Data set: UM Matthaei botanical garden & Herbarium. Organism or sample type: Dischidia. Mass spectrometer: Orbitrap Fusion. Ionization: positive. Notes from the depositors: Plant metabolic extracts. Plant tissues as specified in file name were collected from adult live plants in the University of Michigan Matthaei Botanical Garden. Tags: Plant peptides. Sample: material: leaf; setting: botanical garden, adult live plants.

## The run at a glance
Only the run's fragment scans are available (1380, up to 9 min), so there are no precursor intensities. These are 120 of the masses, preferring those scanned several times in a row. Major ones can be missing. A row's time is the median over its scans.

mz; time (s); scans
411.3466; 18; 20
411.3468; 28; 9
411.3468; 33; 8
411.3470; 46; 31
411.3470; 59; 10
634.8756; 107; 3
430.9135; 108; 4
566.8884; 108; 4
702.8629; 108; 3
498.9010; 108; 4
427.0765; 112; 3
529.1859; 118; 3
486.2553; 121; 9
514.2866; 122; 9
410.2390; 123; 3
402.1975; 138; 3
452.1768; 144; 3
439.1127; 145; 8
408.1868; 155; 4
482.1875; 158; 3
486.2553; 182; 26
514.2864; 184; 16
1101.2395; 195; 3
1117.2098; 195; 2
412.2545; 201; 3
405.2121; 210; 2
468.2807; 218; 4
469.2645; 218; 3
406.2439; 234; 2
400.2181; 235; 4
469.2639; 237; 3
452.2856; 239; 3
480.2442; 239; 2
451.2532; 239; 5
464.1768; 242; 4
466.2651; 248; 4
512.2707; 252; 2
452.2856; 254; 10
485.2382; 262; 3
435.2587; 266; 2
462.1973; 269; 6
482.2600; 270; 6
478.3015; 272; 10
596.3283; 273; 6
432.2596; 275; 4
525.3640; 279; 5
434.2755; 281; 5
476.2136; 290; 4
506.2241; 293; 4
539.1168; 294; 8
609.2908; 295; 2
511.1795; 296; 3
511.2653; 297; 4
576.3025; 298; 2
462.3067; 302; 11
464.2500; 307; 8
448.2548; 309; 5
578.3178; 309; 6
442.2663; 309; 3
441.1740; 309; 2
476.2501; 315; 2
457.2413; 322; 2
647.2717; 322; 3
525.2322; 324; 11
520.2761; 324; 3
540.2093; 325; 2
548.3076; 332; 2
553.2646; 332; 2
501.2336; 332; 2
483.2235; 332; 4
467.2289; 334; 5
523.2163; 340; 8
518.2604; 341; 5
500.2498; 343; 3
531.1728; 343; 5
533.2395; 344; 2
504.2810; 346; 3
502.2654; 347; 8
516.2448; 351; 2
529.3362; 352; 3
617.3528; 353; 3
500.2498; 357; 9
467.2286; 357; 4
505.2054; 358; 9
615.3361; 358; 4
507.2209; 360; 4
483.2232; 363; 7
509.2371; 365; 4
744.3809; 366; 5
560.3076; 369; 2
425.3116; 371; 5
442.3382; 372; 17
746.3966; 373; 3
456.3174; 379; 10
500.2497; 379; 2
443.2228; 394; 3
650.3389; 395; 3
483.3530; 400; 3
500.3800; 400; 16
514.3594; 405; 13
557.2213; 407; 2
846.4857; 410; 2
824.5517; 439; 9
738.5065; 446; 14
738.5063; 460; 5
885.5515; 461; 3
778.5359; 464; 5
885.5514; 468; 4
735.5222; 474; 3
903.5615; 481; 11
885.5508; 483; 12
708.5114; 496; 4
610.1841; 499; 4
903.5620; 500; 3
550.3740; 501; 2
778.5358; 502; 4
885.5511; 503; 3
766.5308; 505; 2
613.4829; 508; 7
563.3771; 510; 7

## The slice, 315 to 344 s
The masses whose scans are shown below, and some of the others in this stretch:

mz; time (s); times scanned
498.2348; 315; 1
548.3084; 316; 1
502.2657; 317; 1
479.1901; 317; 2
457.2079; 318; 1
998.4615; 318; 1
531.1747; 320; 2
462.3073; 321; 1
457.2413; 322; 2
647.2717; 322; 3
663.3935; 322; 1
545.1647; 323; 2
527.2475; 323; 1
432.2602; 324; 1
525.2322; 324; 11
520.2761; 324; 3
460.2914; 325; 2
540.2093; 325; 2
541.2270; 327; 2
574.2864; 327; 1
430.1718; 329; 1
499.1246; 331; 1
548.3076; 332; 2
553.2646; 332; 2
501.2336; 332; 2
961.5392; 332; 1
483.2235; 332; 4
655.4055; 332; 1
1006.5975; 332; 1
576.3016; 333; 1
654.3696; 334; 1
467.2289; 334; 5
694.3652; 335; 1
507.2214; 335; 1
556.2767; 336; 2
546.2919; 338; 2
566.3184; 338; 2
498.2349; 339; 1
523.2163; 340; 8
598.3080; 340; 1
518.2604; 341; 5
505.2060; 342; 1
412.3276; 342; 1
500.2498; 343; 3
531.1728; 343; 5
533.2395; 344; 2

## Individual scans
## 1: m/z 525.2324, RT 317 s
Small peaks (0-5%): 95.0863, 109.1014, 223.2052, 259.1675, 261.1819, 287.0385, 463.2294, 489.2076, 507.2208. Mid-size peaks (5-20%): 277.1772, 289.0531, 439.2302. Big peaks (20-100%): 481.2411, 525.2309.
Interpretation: C24H38NaO11+; most likely C24H38O11 as [M+Na]+. No structure assigned. Confidence 0.90.
Annotated peaks:
  95.0863 C7H11+
  109.1014 C8H13+
  223.2052 C15H27O+
  259.1675 C15H24NaO2+
  261.1819 C15H26NaO2+
  277.1772 C15H26NaO3+
  287.0385 C9H12NaO9+
  289.0531 C9H14NaO9+
  439.2302 C21H36NaO8+ loss of C3H2O3
  463.2294 C23H36NaO8+ loss of CH2O3
  481.2411 C23H38NaO9+ loss of CO2
  507.2208 C24H36NaO10+ loss of H2O
  525.2309 C24H38NaO11+ (precursor)

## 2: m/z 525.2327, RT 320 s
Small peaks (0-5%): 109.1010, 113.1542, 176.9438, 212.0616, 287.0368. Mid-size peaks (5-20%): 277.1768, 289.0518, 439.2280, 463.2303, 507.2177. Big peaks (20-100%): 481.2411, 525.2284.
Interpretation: C24H38NaO11+; most likely C24H38O11 as [M+Na]+. No structure assigned. Confidence 0.89.
Annotated peaks:
  109.1010 C8H13+
  277.1768 C15H26NaO3+
  287.0368 C9H12NaO9+
  289.0518 C9H14NaO9+
  463.2303 C23H36NaO8+ loss of CH2O3
  481.2411 C23H38NaO9+ loss of CO2
  525.2284 C24H38NaO11+ (precursor)

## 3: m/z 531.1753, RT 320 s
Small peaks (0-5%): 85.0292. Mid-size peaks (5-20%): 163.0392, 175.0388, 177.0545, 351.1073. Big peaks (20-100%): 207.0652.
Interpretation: Tentative formulas, best first: C25H33NaO9P+ 0.27. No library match.

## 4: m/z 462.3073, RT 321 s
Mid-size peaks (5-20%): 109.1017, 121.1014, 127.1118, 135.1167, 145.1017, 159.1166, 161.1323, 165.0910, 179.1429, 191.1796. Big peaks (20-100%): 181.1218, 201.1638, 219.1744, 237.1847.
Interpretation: C23H44NO8+; most likely C23H40O8 as [M+NH4]+. No structure assigned. Confidence 0.89. Likely class: Prenol lipids.
Annotated peaks:
  109.1017 C8H13+
  121.1014 C9H13+
  127.1118 C8H15O+
  135.1167 C10H15+
  145.1017 C11H13+
  159.1166 C12H15+
  161.1323 C12H17+
  165.0910 C10H13O2+
  179.1429 C12H19O+
  181.1218 C11H17O2+
  191.1796 C14H23+
  201.1638 C15H21+
  219.1744 C15H23O+
  237.1847 C15H25O2+

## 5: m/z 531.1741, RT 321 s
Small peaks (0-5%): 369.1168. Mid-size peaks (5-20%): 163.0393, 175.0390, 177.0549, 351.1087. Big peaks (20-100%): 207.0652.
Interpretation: Composition C23H31O14+; not identified further. Confidence 1.00. Likely class: Cinnamic acids and derivatives.
Annotated peaks:
  163.0393 C9H7O3+
  175.0390 C10H7O3+
  177.0549 C10H9O3+
  207.0652 C11H11O4+
  351.1087 C17H19O8+ loss of C6H12O6

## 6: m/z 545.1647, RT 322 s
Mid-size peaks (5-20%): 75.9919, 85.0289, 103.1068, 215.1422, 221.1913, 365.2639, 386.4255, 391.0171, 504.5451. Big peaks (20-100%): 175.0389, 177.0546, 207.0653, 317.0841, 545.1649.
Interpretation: Composition C27H29O12+; not identified further. Confidence 0.99.
Annotated peaks:
  85.0289 C4H5O2+
  175.0389 C10H7O3+
  177.0546 C10H9O3+
  207.0653 C11H11O4+
  215.1422 C15H19O+
  545.1649 C27H29O12+ (precursor)

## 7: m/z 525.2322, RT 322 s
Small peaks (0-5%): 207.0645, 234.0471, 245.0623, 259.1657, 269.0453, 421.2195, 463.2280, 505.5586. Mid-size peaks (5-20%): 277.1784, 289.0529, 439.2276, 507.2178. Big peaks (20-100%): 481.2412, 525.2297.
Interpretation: C24H38NaO11+; most likely C24H38O11 as [M+Na]+. No structure assigned. A better scan would help confirm this. Confidence 0.83.
Annotated peaks:
  245.0623 C8H14NaO7+
  269.0453 C15H9O5+
  277.1784 C15H26NaO3+
  289.0529 C9H14NaO9+
  421.2195 C21H34NaO7+ loss of C3H4O4
  481.2412 C23H38NaO9+ loss of CO2
  525.2297 C24H38NaO11+ (precursor)

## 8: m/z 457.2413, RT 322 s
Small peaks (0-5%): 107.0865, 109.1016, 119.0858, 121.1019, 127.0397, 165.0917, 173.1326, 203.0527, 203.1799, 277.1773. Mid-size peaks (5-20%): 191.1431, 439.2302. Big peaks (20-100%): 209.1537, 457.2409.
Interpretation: C21H38NaO9+; most likely C21H38O9 as [M+Na]+. No structure assigned. Confidence 0.96.
Annotated peaks:
  107.0865 C8H11+
  109.1016 C8H13+
  119.0858 C9H11+
  121.1019 C9H13+
  127.0397 C6H7O3+
  165.0917 C10H13O2+
  173.1326 C13H17+
  191.1431 C13H19O+
  203.0527 C6H12NaO6+
  203.1799 C15H23+
  209.1537 C13H21O2+
  277.1773 C15H26NaO3+ loss of C6H12O6
  439.2302 C21H36NaO8+ loss of H2O
  457.2409 C21H38NaO9+ (precursor)

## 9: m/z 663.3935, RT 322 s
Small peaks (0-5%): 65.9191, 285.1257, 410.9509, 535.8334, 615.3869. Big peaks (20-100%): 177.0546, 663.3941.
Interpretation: Best ion formula, uncertain: C37H57O10+. What was isolated is the M+2 isotope of that ion. Confidence 0.61.

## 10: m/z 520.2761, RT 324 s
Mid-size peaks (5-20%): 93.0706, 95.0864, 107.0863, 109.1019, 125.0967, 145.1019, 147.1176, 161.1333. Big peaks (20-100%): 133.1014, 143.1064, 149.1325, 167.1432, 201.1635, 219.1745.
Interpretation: Appears at about the same time as scan 1, and the two masses fit one molecule, C24H38O11, as [M+Na]+ there and [M+NH4]+ here. The ion is then C24H42NO11+.
Annotated peaks:
  93.0706 C7H9+
  95.0864 C7H11+
  107.0863 C8H11+
  109.1019 C8H13+
  125.0967 C8H13O+
  133.1014 C10H13+
  143.1064 C8H15O2+
  145.1019 C11H13+
  147.1176 C11H15+
  149.1325 C11H17+
  161.1333 C12H17+
  167.1432 C11H19O+
  201.1635 C15H21+
  219.1745 C15H23O+

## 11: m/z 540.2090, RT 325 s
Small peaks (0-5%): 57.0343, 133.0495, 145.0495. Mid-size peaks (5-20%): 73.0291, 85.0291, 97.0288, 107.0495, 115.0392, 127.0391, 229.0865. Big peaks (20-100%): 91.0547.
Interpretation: C25H34NO12+; most likely C25H30O12 as [M+NH4]+. No structure assigned. Confidence 1.00.
Annotated peaks:
  73.0291 C3H5O2+
  85.0291 C4H5O2+
  91.0547 C7H7+
  97.0288 C5H5O2+
  107.0495 C7H7O+
  115.0392 C5H7O3+
  127.0391 C6H7O3+
  133.0495 C5H9O4+
  229.0865 C14H13O3+

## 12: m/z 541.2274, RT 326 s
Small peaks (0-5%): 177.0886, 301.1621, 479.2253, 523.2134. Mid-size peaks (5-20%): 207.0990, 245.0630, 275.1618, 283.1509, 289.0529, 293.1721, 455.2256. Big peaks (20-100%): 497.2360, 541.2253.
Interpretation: C24H38NaO12+; most likely C24H38O12 as [M+Na]+. No structure assigned. Confidence 0.92.
Annotated peaks:
  177.0886 C9H14NaO2+
  207.0990 C10H16NaO3+
  245.0630 C8H14NaO7+
  275.1618 C15H24NaO3+
  283.1509 C13H24NaO5+
  289.0529 C9H14NaO9+
  293.1721 C15H26NaO4+
  455.2256 C21H36NaO9+ loss of C3H2O3
  479.2253 C23H36NaO9+ loss of CH2O3
  497.2360 C23H38NaO10+ loss of CO2
  523.2134 C24H36NaO11+ loss of H2O
  541.2253 C24H38NaO12+ (precursor)

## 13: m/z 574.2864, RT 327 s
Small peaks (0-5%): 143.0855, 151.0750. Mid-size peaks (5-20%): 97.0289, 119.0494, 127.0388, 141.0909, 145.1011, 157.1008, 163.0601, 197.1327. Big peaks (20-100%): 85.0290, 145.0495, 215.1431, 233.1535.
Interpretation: C27H44NO12+; most likely C27H40O12 as [M+NH4]+. No structure assigned. Confidence 0.95.
Annotated peaks:
  85.0290 C4H5O2+
  97.0289 C5H5O2+
  119.0494 C8H7O+
  127.0388 C6H7O3+
  141.0909 C8H13O2+
  145.0495 C6H9O4+
  145.1011 C11H13+
  151.0750 C9H11O2+
  157.1008 C12H13+
  163.0601 C6H11O5+
  197.1327 C15H17+
  215.1431 C15H19O+
  233.1535 C15H21O2+

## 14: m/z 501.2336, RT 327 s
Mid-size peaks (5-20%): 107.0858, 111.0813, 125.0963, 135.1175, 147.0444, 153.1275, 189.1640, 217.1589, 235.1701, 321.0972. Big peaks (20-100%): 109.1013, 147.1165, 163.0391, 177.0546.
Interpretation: Best ion formula, uncertain: C24H37O11+. Confidence 0.58.
Annotated peaks:
  107.0858 C8H11+
  109.1013 C8H13+
  111.0813 C7H11O+
  125.0963 C8H13O+
  135.1175 C10H15+
  147.0444 C9H7O2+
  147.1165 C11H15+
  153.1275 C10H17O+
  163.0391 C9H7O3+
  177.0546 C10H9O3+
  189.1640 C14H21+
  217.1589 C15H21O+
  235.1701 C15H23O2+

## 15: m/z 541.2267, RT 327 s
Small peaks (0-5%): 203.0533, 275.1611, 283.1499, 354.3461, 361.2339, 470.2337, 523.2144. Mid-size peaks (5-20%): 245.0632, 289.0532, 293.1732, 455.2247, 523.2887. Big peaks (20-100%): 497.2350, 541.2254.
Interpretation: C24H38NaO12+; most likely C24H38O12 as [M+Na]+. No structure assigned. Confidence 0.92.
Annotated peaks:
  203.0533 C6H12NaO6+
  245.0632 C8H14NaO7+
  275.1611 C15H24NaO3+
  289.0532 C9H14NaO9+
  293.1732 C15H26NaO4+
  361.2339 C20H34NaO4+ loss of C4H4O8
  455.2247 C21H36NaO9+ loss of C3H2O3
  497.2350 C23H38NaO10+ loss of CO2
  523.2144 C24H36NaO11+ loss of H2O
  541.2254 C24H38NaO12+ (precursor)

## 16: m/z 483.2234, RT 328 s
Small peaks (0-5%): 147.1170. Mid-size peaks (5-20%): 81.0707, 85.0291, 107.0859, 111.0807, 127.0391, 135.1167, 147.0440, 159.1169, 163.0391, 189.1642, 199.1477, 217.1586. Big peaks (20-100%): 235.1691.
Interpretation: Composition C24H35O10+; not identified further. Confidence 0.97. Likely class: Prenol lipids.
Annotated peaks:
  81.0707 C6H9+
  85.0291 C4H5O2+
  107.0859 C8H11+
  111.0807 C7H11O+
  127.0391 C6H7O3+
  135.1167 C10H15+
  147.0440 C9H7O2+
  147.1170 C11H15+
  159.1169 C12H15+
  163.0391 C9H7O3+
  189.1642 C14H21+
  199.1477 C15H19+
  217.1586 C15H21O+
  235.1691 C15H23O2+

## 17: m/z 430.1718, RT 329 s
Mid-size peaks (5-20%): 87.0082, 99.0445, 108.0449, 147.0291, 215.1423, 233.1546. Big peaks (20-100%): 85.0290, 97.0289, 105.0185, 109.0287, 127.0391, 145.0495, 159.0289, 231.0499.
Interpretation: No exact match. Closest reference: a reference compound, Cc1cc(OC2OC(COC(=O)CC(=O)O)C(O)C(O)C2O)c(C(C)C)cc1O ([M+NH4]+ 432.1864), shifted by -2.0157 (-H2). 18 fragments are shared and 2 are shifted. Likely C19H24O10, observed as [M+NH4]+. The link is tentative.
Annotated peaks:
  85.0290 C4H5O2+
  87.0082 C3H3O3+
  97.0289 C5H5O2+
  99.0445 C5H7O2+
  105.0185 C3H5O4+
  108.0449 C6H6NO+
  109.0287 C6H5O2+
  127.0391 C6H7O3+
  145.0495 C6H9O4+
  147.0291 C5H7O5+
  159.0289 C6H7O5+
  231.0499 C9H11O7+ loss of C10H17NO3

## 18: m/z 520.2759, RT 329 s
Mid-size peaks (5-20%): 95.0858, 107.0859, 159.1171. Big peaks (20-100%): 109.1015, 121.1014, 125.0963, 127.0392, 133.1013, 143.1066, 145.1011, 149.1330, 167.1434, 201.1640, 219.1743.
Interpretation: This mass peaks at the same time as that of scan 1, and the two masses fit one molecule, C24H38O11, as [M+Na]+ there and [M+NH4]+ here. So this ion is probably C24H42NO11+.
Annotated peaks:
  95.0858 C7H11+
  107.0859 C8H11+
  109.1015 C8H13+
  121.1014 C9H13+
  125.0963 C8H13O+
  127.0392 C6H7O3+
  133.1013 C10H13+
  143.1066 C8H15O2+
  145.1011 C11H13+
  149.1330 C11H17+
  159.1171 C12H15+
  167.1434 C11H19O+
  201.1640 C15H21+
  219.1743 C15H23O+

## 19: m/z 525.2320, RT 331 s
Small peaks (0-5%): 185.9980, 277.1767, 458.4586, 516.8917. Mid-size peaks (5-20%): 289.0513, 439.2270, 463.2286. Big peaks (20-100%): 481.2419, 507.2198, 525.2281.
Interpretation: C24H38NaO11+; most likely C24H38O11 as [M+Na]+. No structure assigned. Confidence 0.89.
Annotated peaks:
  277.1767 C15H26NaO3+
  463.2286 C23H36NaO8+ loss of CH2O3
  481.2419 C23H38NaO9+ loss of CO2
  507.2198 C24H36NaO10+ loss of H2O
  525.2281 C24H38NaO11+ (precursor)

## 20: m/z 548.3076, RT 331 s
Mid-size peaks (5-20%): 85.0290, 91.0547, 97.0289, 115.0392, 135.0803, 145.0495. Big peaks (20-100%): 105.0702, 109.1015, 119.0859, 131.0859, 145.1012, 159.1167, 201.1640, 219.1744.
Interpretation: C26H46NO11+; most likely C26H42O11 as [M+NH4]+. No structure assigned. Confidence 0.95.
Annotated peaks:
  85.0290 C4H5O2+
  91.0547 C7H7+
  97.0289 C5H5O2+
  105.0702 C8H9+
  109.1015 C8H13+
  115.0392 C5H7O3+
  119.0859 C9H11+
  131.0859 C10H11+
  135.0803 C9H11O+
  145.0495 C6H9O4+
  145.1012 C11H13+
  159.1167 C12H15+
  201.1640 C15H21+
  219.1744 C15H23O+

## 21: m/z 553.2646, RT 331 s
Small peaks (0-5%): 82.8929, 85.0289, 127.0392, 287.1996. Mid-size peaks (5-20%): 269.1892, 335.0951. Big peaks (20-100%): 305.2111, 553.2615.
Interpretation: Elutes with scan 20, and together they fit one molecule, C26H42O11, as [M+NH4]+ there and [M+Na]+ here. The ion is then C26H42NaO11+.
Annotated peaks:
  85.0289 C4H5O2+
  127.0392 C6H7O3+
  305.2111 C19H29O3+
  335.0951 C11H20NaO10+
  553.2615 C26H42NaO11+ (precursor)

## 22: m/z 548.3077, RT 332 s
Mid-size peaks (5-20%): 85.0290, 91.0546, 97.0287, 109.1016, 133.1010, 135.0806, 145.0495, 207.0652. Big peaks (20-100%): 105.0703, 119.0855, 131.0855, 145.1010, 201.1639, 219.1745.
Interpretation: C26H46NO11+; most likely C26H42O11 as [M+NH4]+. No structure assigned. Confidence 0.95.
Annotated peaks:
  85.0290 C4H5O2+
  91.0546 C7H7+
  97.0287 C5H5O2+
  105.0703 C8H9+
  109.1016 C8H13+
  119.0855 C9H11+
  131.0855 C10H11+
  133.1010 C10H13+
  135.0806 C9H11O+
  145.0495 C6H9O4+
  145.1010 C11H13+
  201.1639 C15H21+
  207.0652 C11H11O4+
  219.1745 C15H23O+

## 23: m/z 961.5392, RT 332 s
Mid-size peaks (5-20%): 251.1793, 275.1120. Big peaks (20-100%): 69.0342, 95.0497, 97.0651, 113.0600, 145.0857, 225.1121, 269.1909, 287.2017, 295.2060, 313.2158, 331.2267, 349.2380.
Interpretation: Best ion formula, uncertain: C48H81O19+. Confidence 0.65.
Annotated peaks:
  69.0342 C4H5O+
  95.0497 C6H7O+
  97.0651 C6H9O+
  113.0600 C6H9O2+
  145.0857 C7H13O3+
  225.1121 C12H17O4+
  251.1793 C19H23+
  269.1909 C19H25O+
  275.1120 C12H19O7+
  287.2017 C19H27O2+
  295.2060 C21H27O+
  313.2158 C21H29O2+
  331.2267 C21H31O3+
  349.2380 C21H33O4+
Ranked candidates for C48H80O19 [M+H]+:
  COC1CC(OC2CCC3(C)C(=CCC4C3CC(O)C3(C)C(C(C)O)CCC43O)C2)OC(C)C1OC1CC(OC)C(OC2OC(C)C(OC3OC(CO)C(O)C(O)C3O)C(OC)C2O)C(C)O1: 0.20
  something else: 0.80

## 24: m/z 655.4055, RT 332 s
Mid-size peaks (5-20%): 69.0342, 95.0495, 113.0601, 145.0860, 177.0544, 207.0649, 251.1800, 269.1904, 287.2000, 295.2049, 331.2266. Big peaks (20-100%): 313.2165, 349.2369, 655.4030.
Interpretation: Best ion formula, uncertain: C35H59O11+. Confidence 0.81.
Annotated peaks:
  69.0342 C4H5O+
  95.0495 C6H7O+
  113.0601 C6H9O2+
  145.0860 C7H13O3+
  177.0544 C10H9O3+
  207.0649 C11H11O4+
  251.1800 C19H23+
  269.1904 C19H25O+
  287.2000 C19H27O2+
  295.2049 C21H27O+
  313.2165 C21H29O2+
  331.2266 C21H31O3+
  349.2369 C21H33O4+
  655.4030 C35H59O11+ (precursor)
Ranked candidates for C35H58O11 [M+H]+:
  CC1OC(OC2C(O)CC(OC3CCC4(C)C(CCC5C4CC(O)C4(C)C(C(=CCO)CO)CCC54O)C3)OC2C)CC(O)C1O: 0.14
  something else: 0.86

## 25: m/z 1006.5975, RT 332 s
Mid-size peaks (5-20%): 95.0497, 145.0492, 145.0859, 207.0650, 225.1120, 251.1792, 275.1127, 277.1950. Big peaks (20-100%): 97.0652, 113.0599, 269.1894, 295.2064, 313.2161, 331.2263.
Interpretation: Low-mass fragments fit 113.0599 C6H9O2+, 97.0652 C6H9O+, 95.0497 C6H7O+. No formula scored well. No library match.

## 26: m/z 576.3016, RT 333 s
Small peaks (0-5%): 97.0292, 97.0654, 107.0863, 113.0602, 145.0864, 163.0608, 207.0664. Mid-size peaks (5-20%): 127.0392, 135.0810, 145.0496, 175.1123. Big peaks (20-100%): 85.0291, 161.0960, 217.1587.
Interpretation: C27H46NO12+; most likely C27H42O12 as [M+NH4]+. No structure assigned. Confidence 0.96.
Annotated peaks:
  85.0291 C4H5O2+
  97.0292 C5H5O2+
  127.0392 C6H7O3+
  135.0810 C9H11O+
  145.0496 C6H9O4+
  161.0960 C11H13O+
  163.0608 C6H11O5+
  175.1123 C12H15O+
  207.0664 C11H11O4+
  217.1587 C15H21O+

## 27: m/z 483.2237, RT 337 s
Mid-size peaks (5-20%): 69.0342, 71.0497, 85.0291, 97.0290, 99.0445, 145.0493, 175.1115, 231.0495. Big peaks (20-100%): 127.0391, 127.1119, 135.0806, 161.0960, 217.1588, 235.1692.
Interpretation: Composition C24H35O10+; not identified further. Confidence 0.96. Likely class: Prenol lipids.
Annotated peaks:
  69.0342 C4H5O+
  71.0497 C4H7O+
  85.0291 C4H5O2+
  97.0290 C5H5O2+
  99.0445 C5H7O2+
  127.0391 C6H7O3+
  127.1119 C8H15O+
  135.0806 C9H11O+
  145.0493 C6H9O4+
  161.0960 C11H13O+
  175.1115 C12H15O+
  217.1588 C15H21O+
  231.0495 C9H11O7+
  235.1692 C15H23O2+

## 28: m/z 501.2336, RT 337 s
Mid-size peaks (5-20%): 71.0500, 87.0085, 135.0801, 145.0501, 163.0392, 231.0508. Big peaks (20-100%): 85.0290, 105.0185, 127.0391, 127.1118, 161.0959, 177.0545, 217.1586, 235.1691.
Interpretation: Best ion formula, uncertain: C24H37O11+. Confidence 0.63.
Annotated peaks:
  71.0500 C4H7O+
  85.0290 C4H5O2+
  87.0085 C3H3O3+
  105.0185 C3H5O4+
  127.0391 C6H7O3+
  127.1118 C8H15O+
  135.0801 C9H11O+
  145.0501 C6H9O4+
  161.0959 C11H13O+
  163.0392 C9H7O3+
  177.0545 C10H9O3+
  217.1586 C15H21O+
  231.0508 C9H11O7+
  235.1691 C15H23O2+

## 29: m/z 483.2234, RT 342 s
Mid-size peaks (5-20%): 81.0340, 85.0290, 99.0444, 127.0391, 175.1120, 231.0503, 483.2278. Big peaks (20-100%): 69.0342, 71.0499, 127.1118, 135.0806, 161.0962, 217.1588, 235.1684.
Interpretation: C24H35O10+; most likely C24H34O10 as [M+H]+. No structure assigned. Confidence 0.86. Likely class: Prenol lipids.
Annotated peaks:
  69.0342 C4H5O+
  71.0499 C4H7O+
  81.0340 C5H5O+
  85.0290 C4H5O2+
  99.0444 C5H7O2+
  127.0391 C6H7O3+
  127.1118 C8H15O+
  135.0806 C9H11O+
  161.0962 C11H13O+
  175.1120 C12H15O+
  217.1588 C15H21O+
  231.0503 C9H11O7+
  235.1684 C15H23O2+
  483.2278 C24H35O10+ (precursor)

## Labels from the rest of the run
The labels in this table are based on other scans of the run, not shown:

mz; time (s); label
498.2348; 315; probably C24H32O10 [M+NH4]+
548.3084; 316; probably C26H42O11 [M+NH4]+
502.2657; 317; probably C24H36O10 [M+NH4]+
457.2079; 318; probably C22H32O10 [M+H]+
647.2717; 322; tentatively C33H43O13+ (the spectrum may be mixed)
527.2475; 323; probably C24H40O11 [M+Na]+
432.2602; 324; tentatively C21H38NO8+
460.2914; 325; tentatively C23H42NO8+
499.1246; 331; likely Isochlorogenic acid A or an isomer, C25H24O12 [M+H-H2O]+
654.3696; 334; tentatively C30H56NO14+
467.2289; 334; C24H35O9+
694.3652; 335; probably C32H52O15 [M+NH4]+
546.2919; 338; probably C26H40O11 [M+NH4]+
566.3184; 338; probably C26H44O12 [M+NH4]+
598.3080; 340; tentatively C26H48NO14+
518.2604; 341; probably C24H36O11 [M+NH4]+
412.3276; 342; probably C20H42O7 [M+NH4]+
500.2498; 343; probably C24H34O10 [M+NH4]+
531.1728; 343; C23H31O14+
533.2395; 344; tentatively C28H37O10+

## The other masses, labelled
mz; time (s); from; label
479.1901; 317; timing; probably [M+Na]+ of the molecule that gives 457.2079 (C22H32O10)
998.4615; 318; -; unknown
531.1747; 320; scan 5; C23H31O14+
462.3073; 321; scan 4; probably C23H40O8 [M+NH4]+
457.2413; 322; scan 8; probably C21H38O9 [M+Na]+
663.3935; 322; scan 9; perhaps an isotope peak of C37H57O10+
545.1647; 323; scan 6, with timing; C27H29O12+, though it may just be [M+Na]+ of the molecule that gives 540.2093 (C25H30O12)
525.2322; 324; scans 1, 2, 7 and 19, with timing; probably [M+Na]+ of the molecule that gives 520.2761 (C24H38O11)
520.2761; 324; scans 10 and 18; probably C24H38O11 [M+NH4]+
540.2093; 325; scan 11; probably C25H30O12 [M+NH4]+
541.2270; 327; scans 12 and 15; probably C24H38O12 [M+Na]+
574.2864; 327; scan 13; probably C27H40O12 [M+NH4]+
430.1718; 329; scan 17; probably C19H24O10 [M+NH4]+
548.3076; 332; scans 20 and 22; probably C26H42O11 [M+NH4]+
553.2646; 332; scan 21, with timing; probably [M+Na]+ of the molecule that gives 548.3076 (C26H42O11)
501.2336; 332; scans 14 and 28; tentatively C24H37O11+
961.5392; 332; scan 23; tentatively C48H81O19+
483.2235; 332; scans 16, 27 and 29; probably C24H34O10 [M+H]+
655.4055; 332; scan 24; tentatively C35H59O11+
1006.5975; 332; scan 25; unknown
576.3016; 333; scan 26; probably C27H42O12 [M+NH4]+
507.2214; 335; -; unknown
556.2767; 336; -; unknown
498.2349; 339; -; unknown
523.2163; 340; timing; probably [M+Na]+ of the molecule that gives 518.2604 (C24H36O11)
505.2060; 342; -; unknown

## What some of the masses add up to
- At 318 s, 2 masses probably come from one molecule, C22H32O10: 457.2079 [M+H]+ and 479.1901 [M+Na]+.
- At 324 s, 2 masses probably come from one molecule, C24H38O11: 520.2761 [M+NH4]+ and 525.2322 [M+Na]+.
- At 332 s, 2 masses probably come from one molecule, C26H42O11: 548.3076 [M+NH4]+ and 553.2646 [M+Na]+.
- At 341 s, 2 masses probably come from one molecule, C24H36O11: 518.2604 [M+NH4]+ and 523.2163 [M+Na]+.